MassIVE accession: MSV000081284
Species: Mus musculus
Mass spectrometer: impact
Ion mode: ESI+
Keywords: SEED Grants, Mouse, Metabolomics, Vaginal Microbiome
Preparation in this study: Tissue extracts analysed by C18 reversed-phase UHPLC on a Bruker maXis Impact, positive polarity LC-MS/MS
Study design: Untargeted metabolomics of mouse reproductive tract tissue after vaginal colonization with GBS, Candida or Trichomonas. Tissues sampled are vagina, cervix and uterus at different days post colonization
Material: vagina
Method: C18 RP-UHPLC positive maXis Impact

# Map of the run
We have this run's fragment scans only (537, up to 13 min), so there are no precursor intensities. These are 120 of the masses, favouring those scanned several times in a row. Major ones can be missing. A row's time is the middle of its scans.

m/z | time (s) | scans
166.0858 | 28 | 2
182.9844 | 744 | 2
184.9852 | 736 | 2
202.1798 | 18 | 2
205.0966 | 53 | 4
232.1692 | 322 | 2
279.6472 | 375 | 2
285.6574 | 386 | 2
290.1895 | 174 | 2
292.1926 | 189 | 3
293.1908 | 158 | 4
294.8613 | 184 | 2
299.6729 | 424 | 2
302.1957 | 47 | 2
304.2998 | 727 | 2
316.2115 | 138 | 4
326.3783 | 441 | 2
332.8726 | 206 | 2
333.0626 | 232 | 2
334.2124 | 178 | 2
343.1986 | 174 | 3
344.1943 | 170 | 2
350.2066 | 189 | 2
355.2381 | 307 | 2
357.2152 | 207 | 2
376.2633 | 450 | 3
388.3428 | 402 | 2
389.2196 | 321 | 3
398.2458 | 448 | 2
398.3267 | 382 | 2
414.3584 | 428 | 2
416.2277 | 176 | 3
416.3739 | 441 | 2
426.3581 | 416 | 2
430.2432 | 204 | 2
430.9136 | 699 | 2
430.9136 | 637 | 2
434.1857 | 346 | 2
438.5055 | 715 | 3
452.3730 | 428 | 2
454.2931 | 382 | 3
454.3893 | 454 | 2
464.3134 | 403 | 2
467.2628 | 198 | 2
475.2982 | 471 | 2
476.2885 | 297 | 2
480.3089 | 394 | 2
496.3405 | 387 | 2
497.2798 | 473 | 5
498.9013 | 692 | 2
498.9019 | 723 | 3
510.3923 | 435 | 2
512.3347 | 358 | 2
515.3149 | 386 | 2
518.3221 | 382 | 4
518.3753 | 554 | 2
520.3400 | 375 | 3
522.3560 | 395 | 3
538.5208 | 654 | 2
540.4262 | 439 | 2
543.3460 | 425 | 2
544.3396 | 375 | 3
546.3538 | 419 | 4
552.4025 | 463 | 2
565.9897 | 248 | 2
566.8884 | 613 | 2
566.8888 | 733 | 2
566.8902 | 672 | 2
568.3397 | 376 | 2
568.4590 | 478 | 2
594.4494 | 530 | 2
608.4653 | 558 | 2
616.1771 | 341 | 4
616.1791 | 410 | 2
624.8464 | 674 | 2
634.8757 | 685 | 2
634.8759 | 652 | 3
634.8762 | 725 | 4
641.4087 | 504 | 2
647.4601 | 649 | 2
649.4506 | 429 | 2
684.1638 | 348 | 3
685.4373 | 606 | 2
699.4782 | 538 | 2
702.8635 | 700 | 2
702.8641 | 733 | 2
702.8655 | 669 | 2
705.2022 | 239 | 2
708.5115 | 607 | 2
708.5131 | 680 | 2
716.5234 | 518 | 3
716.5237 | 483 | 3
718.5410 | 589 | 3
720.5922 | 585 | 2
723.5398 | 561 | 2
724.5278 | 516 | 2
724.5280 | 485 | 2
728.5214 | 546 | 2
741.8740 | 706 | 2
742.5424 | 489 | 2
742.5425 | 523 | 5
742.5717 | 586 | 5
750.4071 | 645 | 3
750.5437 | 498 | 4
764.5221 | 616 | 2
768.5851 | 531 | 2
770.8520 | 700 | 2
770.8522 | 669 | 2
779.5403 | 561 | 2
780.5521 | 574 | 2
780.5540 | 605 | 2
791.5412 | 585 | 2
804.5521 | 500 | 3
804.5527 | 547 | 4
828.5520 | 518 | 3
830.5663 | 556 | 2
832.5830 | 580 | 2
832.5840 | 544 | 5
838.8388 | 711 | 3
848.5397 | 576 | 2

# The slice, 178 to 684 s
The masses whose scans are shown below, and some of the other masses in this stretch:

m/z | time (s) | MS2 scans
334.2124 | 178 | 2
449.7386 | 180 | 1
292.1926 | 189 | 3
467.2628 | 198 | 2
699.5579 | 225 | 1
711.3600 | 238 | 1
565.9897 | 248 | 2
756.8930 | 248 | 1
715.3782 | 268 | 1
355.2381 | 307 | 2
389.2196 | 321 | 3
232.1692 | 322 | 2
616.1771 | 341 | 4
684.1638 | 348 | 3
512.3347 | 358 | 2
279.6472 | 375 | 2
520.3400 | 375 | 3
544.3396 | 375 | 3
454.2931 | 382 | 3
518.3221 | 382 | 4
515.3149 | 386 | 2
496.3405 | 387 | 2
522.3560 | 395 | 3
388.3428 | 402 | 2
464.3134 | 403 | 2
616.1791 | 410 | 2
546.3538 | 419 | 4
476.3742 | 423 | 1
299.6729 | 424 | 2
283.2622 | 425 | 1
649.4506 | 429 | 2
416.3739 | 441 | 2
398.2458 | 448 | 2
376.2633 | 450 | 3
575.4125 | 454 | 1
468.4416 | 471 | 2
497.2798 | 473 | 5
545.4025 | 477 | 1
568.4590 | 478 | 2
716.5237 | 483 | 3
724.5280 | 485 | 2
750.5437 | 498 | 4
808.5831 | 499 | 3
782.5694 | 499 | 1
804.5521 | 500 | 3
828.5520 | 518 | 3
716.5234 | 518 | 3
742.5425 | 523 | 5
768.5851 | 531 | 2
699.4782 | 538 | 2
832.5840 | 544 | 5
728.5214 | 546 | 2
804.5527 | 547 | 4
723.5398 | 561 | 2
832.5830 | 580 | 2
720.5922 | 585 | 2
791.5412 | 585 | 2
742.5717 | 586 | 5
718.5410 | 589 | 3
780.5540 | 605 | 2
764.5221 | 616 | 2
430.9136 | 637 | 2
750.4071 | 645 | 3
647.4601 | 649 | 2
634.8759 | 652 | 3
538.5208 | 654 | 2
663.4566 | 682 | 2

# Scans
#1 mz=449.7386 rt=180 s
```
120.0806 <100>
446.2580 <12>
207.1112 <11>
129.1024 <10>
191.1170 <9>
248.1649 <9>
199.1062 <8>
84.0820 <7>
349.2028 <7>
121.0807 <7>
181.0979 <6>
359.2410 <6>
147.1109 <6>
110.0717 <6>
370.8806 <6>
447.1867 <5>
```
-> Fragments with one fitting formula: 129.1024 C6H13N2O+, 120.0806 C8H10N+.

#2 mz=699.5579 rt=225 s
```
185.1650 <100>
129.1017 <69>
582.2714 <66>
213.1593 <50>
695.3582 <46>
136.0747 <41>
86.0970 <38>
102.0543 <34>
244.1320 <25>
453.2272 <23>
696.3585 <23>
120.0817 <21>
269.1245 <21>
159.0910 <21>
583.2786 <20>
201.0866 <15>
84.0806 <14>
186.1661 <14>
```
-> Fragments with one fitting formula: 159.0910 C10H11N2+, 102.0543 C4H8NO2+, 86.0970 C5H12N+, 84.0806 C5H10N+.

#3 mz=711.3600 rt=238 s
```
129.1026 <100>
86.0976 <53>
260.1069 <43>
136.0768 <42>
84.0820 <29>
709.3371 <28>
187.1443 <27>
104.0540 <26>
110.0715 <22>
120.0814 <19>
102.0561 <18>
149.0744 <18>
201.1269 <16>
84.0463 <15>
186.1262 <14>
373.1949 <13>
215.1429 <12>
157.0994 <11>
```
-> Fragments with one fitting formula: 129.1026 C6H13N2O+.

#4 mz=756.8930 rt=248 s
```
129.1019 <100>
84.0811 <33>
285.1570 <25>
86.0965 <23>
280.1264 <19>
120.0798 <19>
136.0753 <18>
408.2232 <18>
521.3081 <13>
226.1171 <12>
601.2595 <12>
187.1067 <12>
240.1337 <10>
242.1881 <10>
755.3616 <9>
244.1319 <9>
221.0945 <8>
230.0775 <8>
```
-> Fragments with one fitting formula: 136.0753 C8H10NO+, 129.1019 C6H13N2O+, 86.0965 C5H12N+, 84.0811 C5H10N+.

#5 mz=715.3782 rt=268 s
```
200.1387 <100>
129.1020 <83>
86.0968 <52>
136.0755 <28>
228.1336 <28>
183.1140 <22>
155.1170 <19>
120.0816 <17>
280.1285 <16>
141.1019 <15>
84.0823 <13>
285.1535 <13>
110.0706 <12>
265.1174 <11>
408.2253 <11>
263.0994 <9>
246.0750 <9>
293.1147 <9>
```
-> Fragments with one fitting formula: 141.1019 C7H13N2O+, 136.0755 C8H10NO+, 129.1020 C6H13N2O+, 110.0706 C5H8N3+, 86.0968 C5H12N+.

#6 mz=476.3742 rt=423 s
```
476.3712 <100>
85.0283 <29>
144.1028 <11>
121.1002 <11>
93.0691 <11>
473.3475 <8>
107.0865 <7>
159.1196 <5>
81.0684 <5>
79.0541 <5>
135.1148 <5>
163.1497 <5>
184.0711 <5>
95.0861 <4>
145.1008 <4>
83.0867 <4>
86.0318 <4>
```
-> Ion formula C29H50NO4+; adduct and structure open. A better scan would help confirm this. Estimated probability 0.98.
Peaks: 476.3712: C29H50NO4+ (precursor); 145.1008: C11H13+; 121.1002: C9H13+; 95.0861: C7H11+; 93.0691: C7H9+; 85.0283: C4H5O2+; 79.0541: C6H7+

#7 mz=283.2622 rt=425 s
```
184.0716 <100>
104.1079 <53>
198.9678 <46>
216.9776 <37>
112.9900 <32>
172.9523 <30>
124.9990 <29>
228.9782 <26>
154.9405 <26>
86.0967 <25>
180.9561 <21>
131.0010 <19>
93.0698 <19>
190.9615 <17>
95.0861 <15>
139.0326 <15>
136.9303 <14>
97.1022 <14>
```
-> Fragments with one fitting formula: 95.0861 C7H11+.

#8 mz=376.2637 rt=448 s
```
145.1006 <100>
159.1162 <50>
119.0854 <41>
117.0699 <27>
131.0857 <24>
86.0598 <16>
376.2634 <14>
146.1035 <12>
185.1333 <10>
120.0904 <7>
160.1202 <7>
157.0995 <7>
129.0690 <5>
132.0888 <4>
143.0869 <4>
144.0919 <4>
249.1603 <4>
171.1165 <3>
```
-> Ion C26H34NO+, likely [M+H]+ of C26H33NO; structure open. Estimated probability 0.88.
Peaks: 376.2634: C26H34NO+ (precursor); 185.1333: C14H17+; 159.1162: C12H15+; 145.1006: C11H13+; 131.0857: C10H11+; 129.0690: C10H9+; 119.0854: C9H11+; 117.0699: C9H9+; 86.0598: C4H8NO+

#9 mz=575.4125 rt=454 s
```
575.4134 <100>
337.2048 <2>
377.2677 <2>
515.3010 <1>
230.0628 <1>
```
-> Tentative composition C29H60NaO9+. Another ion of the same compound would help confirm this.

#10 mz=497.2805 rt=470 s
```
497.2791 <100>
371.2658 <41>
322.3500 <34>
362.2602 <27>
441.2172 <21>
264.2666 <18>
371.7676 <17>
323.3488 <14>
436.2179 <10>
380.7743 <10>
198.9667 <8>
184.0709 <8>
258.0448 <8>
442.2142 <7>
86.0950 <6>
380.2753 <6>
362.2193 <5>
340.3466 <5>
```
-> Tentative composition C24H41N4O5S+. A better scan would help confirm this.

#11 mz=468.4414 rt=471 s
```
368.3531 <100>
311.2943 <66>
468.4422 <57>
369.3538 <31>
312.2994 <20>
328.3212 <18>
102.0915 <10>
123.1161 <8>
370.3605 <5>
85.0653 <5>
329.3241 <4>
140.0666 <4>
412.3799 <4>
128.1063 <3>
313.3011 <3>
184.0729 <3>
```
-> Tentatively CCCCCCCCCCCCCCCCCC(=O)OCCN1C(C)(C)CC(O)CC1(C)C or a related isomer (C29H57NO3, [M+H]+). Estimated probability 0.63. Likely class: Fatty Acyls.
Peaks: 468.4422: C29H58NO3+ (precursor); 368.3531: C23H46NO2+; 328.3212: C20H42NO2+; 311.2943: C20H39O2+; 123.1161: C9H15+; 102.0915: C5H12NO+; 85.0653: C5H9O+

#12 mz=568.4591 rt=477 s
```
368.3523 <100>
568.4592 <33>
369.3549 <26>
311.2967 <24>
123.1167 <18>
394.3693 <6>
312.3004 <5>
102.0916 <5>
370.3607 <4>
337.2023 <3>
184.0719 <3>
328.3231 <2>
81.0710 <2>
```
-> Ion C33H62NO6+, likely [M+H]+ of C33H61NO6; structure open. Estimated probability 0.85.
Peaks: 568.4592: C33H62NO6+ (precursor); 368.3523: C23H46NO2+; 123.1167: C9H15+; 102.0916: C5H12NO+
Structure candidates for C33H61NO6 [M+H]+, most likely first: CCCCCCCCCCCCCCCCCC(=O)OCCN1C(C)(C)CC(OC(=O)CCC(=O)O)CC1(C)C (in silico) 0.21; something else 0.79

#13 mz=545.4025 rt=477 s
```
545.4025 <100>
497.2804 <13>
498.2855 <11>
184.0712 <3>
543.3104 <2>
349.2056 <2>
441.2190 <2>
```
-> Tentative composition C28H58NaO8+. Another ion of the same compound would help confirm this.

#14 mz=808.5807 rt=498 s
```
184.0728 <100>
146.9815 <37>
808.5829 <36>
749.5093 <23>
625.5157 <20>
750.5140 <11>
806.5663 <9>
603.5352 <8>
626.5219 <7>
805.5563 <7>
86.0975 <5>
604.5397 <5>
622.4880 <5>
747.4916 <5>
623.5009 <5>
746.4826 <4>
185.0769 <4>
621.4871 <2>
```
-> Tentatively the lipid PC 38:6 (C46H80NO8P, [M+H]+). What was isolated is the M+2 isotope of that ion. Estimated probability 0.52.

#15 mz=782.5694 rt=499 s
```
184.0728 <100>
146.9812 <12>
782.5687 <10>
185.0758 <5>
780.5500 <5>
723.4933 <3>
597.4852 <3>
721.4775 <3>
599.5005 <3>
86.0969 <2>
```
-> Tentative composition C44H81NO8P+. Estimated probability 0.70. Likely class: Glycerophospholipids.

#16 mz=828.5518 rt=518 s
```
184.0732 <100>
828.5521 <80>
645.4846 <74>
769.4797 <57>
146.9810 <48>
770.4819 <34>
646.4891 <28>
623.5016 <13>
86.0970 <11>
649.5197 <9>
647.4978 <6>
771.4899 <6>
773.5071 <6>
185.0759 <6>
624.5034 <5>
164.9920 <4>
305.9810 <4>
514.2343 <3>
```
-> Tentative composition C46H80NNaO8P+. Estimated probability 0.89. Likely class: Glycerophospholipids.
Peaks: 828.5521: C46H80NNaO8P+ (precursor); 773.5071: C43H75NaO8P+ (loss of C3H5N); 771.4899: C43H73NaO8P+ (loss of C3H7N); 770.4819: C43H72NaO8P+•; 769.4797: C43H71NaO8P+ (loss of C3H9N); 649.5197: C43H69O4+; 164.9920: C2H7NaO5P+; 146.9810: C2H5NaO4P+; 86.0970: C5H12N+

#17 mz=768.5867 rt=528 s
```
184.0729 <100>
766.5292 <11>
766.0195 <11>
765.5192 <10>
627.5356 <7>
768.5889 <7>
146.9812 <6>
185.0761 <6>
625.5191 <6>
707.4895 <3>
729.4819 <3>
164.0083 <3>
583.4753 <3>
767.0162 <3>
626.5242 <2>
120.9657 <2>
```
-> Probably PC O-36:4, C44H82NO7P, as [M+H]+. A better scan would help confirm this. Estimated probability 0.70.
Peaks: 768.5889: C44H83NO7P+ (precursor); 627.5356: C41H71O4+; 625.5191: C41H69O4+

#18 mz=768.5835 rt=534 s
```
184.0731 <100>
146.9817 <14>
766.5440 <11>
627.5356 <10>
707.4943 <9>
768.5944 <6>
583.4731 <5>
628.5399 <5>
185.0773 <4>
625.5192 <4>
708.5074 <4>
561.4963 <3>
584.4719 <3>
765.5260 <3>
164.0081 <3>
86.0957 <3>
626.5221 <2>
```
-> Tentative composition C44H81NO7P+. What was isolated is the M+2 isotope of that ion. Estimated probability 0.57.

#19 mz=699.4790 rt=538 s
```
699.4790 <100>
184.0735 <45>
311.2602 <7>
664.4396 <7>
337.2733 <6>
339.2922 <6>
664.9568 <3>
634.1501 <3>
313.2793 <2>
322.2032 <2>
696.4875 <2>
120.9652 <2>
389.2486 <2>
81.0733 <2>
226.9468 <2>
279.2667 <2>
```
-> Tentative composition C38H69NO8P+. What was isolated is the M+1 isotope of that ion. Estimated probability 0.51.

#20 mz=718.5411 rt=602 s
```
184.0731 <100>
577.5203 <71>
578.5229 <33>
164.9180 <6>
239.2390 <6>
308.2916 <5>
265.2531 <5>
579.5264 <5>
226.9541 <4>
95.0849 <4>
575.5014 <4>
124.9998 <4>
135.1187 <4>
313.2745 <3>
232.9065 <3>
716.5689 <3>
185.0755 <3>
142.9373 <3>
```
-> Ion formula C39H77NO8P+; adduct and structure open. Estimated probability 1.00. Likely class: Glycerophospholipids.
Peaks: 577.5203: C37H69O4+; 575.5014: C37H67O4+; 265.2531: C18H33O+; 95.0849: C7H11+

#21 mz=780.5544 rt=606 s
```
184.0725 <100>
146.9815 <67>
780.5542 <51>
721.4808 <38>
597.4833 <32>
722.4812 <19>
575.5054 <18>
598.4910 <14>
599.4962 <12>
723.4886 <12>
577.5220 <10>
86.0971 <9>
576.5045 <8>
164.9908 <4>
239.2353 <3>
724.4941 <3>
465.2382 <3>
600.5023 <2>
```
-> Ion formula C42H80NNaO8P+; adduct and structure open. Estimated probability 0.98.
Peaks: 780.5542: C42H80NNaO8P+ (precursor); 598.4910: C33H70NNaO4P+; 146.9815: C2H5NaO4P+; 86.0971: C5H12N+

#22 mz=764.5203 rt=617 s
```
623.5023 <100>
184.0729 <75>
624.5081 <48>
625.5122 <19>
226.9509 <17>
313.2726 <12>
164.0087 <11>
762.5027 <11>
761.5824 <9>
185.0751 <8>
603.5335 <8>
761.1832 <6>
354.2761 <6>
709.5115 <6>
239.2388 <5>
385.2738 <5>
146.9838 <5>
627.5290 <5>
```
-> Ion formula C43H75NO8P+; adduct and structure open. Estimated probability 0.99. Likely class: Glycerophospholipids.
Peaks: 623.5023: C41H67O4+; 603.5335: C39H71O4+; 385.2738: C25H37O3+; 354.2761: C17H41NO4P+; 313.2726: C19H37O3+; 146.9838: C4H4O4P+

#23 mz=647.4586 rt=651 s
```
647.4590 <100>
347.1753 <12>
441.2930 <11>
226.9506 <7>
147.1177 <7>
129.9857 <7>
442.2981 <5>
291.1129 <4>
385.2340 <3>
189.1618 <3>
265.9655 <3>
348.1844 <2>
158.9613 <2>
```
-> Ion C42H64O3P+, likely [M+H]+ of C42H63O3P; structure open. Estimated probability 0.94. Likely class: Benzene and substituted derivatives.
Peaks: 647.4590: C42H64O3P+ (precursor); 348.1844: C20H29O3P+•; 347.1753: C20H28O3P+; 291.1129: C16H20O3P+

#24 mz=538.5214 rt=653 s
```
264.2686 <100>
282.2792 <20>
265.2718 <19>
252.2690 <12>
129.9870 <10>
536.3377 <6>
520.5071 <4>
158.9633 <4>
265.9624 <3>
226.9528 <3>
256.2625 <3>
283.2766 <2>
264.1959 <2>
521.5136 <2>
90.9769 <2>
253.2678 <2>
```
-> Cer 18:1;O2/16:0, C34H67NO3, [M+H]+; ceramide by its class-specific fragments.
Peaks: 520.5071: C34H66NO2+ (loss of H2O); 282.2792: C18H36NO+; 264.2686: C18H34N+; 252.2690: C17H34N+

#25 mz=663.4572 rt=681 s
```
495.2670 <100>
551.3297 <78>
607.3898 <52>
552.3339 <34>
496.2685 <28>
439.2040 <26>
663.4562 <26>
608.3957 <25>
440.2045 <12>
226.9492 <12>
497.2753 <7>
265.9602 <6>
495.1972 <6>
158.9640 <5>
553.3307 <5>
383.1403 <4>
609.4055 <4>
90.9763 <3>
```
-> C42H63O4P, seen as [M+H]+. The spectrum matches Tris(2,4-di-tert-butylphenyl)phosphate, CC(C)(C)c1ccc(OP(=O)(Oc2ccc(C(C)(C)C)cc2C(C)(C)C)Oc2ccc(C(C)(C)C)cc2C(C)(C)C)c(C(C)(C)C)c1 (MSI level 2). Belongs to Organic acids and derivatives > Organic phosphoric acids and derivatives.
Peaks: 663.4562: C42H64O4P+ (precursor); 607.3898: C38H56O4P+ (loss of C4H8); 551.3297: C34H48O4P+; 495.2670: C30H40O4P+; 439.2040: C26H32O4P+; 383.1403: C22H24O4P+

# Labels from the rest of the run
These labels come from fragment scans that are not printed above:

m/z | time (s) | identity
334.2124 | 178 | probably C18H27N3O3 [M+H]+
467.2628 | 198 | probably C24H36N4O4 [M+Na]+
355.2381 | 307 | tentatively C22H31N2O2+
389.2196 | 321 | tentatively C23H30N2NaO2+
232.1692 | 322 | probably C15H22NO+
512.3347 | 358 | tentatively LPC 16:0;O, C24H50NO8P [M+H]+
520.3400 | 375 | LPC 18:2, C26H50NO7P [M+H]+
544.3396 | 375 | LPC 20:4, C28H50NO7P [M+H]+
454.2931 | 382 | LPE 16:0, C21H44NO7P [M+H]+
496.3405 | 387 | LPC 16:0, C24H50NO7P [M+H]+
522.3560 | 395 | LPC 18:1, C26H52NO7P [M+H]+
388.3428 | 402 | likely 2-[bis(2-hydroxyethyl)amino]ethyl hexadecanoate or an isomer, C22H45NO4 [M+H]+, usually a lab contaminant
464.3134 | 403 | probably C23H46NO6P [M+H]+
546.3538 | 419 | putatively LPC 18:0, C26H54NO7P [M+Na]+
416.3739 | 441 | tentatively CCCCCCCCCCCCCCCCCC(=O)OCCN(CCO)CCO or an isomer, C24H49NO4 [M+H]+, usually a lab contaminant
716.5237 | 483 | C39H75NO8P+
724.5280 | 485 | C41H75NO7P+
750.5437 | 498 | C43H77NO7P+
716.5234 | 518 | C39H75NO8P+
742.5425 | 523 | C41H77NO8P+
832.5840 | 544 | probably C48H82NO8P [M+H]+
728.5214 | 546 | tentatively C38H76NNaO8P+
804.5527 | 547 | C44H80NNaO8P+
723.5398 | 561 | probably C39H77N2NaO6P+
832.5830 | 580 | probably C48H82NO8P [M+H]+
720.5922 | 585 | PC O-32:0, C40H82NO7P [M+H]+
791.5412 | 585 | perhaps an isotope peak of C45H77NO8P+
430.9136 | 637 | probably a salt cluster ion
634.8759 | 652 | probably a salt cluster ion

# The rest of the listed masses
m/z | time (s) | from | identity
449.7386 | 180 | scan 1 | unassigned
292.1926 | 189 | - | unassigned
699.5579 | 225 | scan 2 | unassigned
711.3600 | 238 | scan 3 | unassigned
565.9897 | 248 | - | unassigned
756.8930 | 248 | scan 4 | unassigned
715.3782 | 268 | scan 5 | unassigned
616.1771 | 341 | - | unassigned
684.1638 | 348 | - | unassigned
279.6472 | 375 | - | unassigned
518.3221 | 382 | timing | probably [M+Na]+ of the molecule that gives 496.3405 (LPC 16:0)
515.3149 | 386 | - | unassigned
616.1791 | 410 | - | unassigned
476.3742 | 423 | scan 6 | probably C29H50NO4+
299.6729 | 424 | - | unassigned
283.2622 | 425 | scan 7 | unassigned
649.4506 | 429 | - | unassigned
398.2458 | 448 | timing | probably [M+Na]+ of the molecule that gives 376.2633 (C26H33NO)
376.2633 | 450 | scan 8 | probably C26H33NO [M+H]+
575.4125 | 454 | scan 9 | tentatively C29H60NaO9+
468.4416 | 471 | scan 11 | tentatively CCCCCCCCCCCCCCCCCC(=O)OCCN1C(C)(C)CC(O)CC1(C)C or an isomer, C29H57NO3 [M+H]+, usually a lab contaminant
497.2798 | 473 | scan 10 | tentatively C24H41N4O5S+
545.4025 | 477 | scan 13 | tentatively C28H58NaO8+
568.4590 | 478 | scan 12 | probably C33H61NO6 [M+H]+
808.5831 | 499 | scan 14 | perhaps an isotope peak of C46H81NO8P+
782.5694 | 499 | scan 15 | tentatively C44H81NO8P+
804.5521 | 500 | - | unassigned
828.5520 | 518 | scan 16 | tentatively C46H80NNaO8P+
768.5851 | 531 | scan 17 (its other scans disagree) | likely PC O-36:4, C44H82NO7P [M+H]+
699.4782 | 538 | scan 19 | perhaps an isotope peak of C38H69NO8P+
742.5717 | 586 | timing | probably [M+Na]+ of the molecule that gives 720.5922 (PC O-32:0)
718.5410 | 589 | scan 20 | C39H77NO8P+
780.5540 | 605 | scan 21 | C42H80NNaO8P+
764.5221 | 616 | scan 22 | C43H75NO8P+
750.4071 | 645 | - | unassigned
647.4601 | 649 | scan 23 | probably C42H63O3P [M+H]+
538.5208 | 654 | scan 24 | Cer 18:1;O2/16:0, C34H67NO3 [M+H]+
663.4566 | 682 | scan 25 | putatively Tris(2,4-di-tert-butylphenyl)phosphate, C42H63O4P [M+H]+, usually a lab contaminant

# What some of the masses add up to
- At 387 s, 2 masses probably come from one molecule, LPC 16:0 (C24H50NO7P): 496.3405 [M+H]+ and 518.3221 [M+Na]+.
- At 450 s, 2 masses probably come from one molecule, C26H33NO: 376.2633 [M+H]+ and 398.2458 [M+Na]+.
- At 585 s, 2 masses probably come from one molecule, PC O-32:0 (C40H82NO7P): 720.5922 [M+H]+ and 742.5717 [M+Na]+.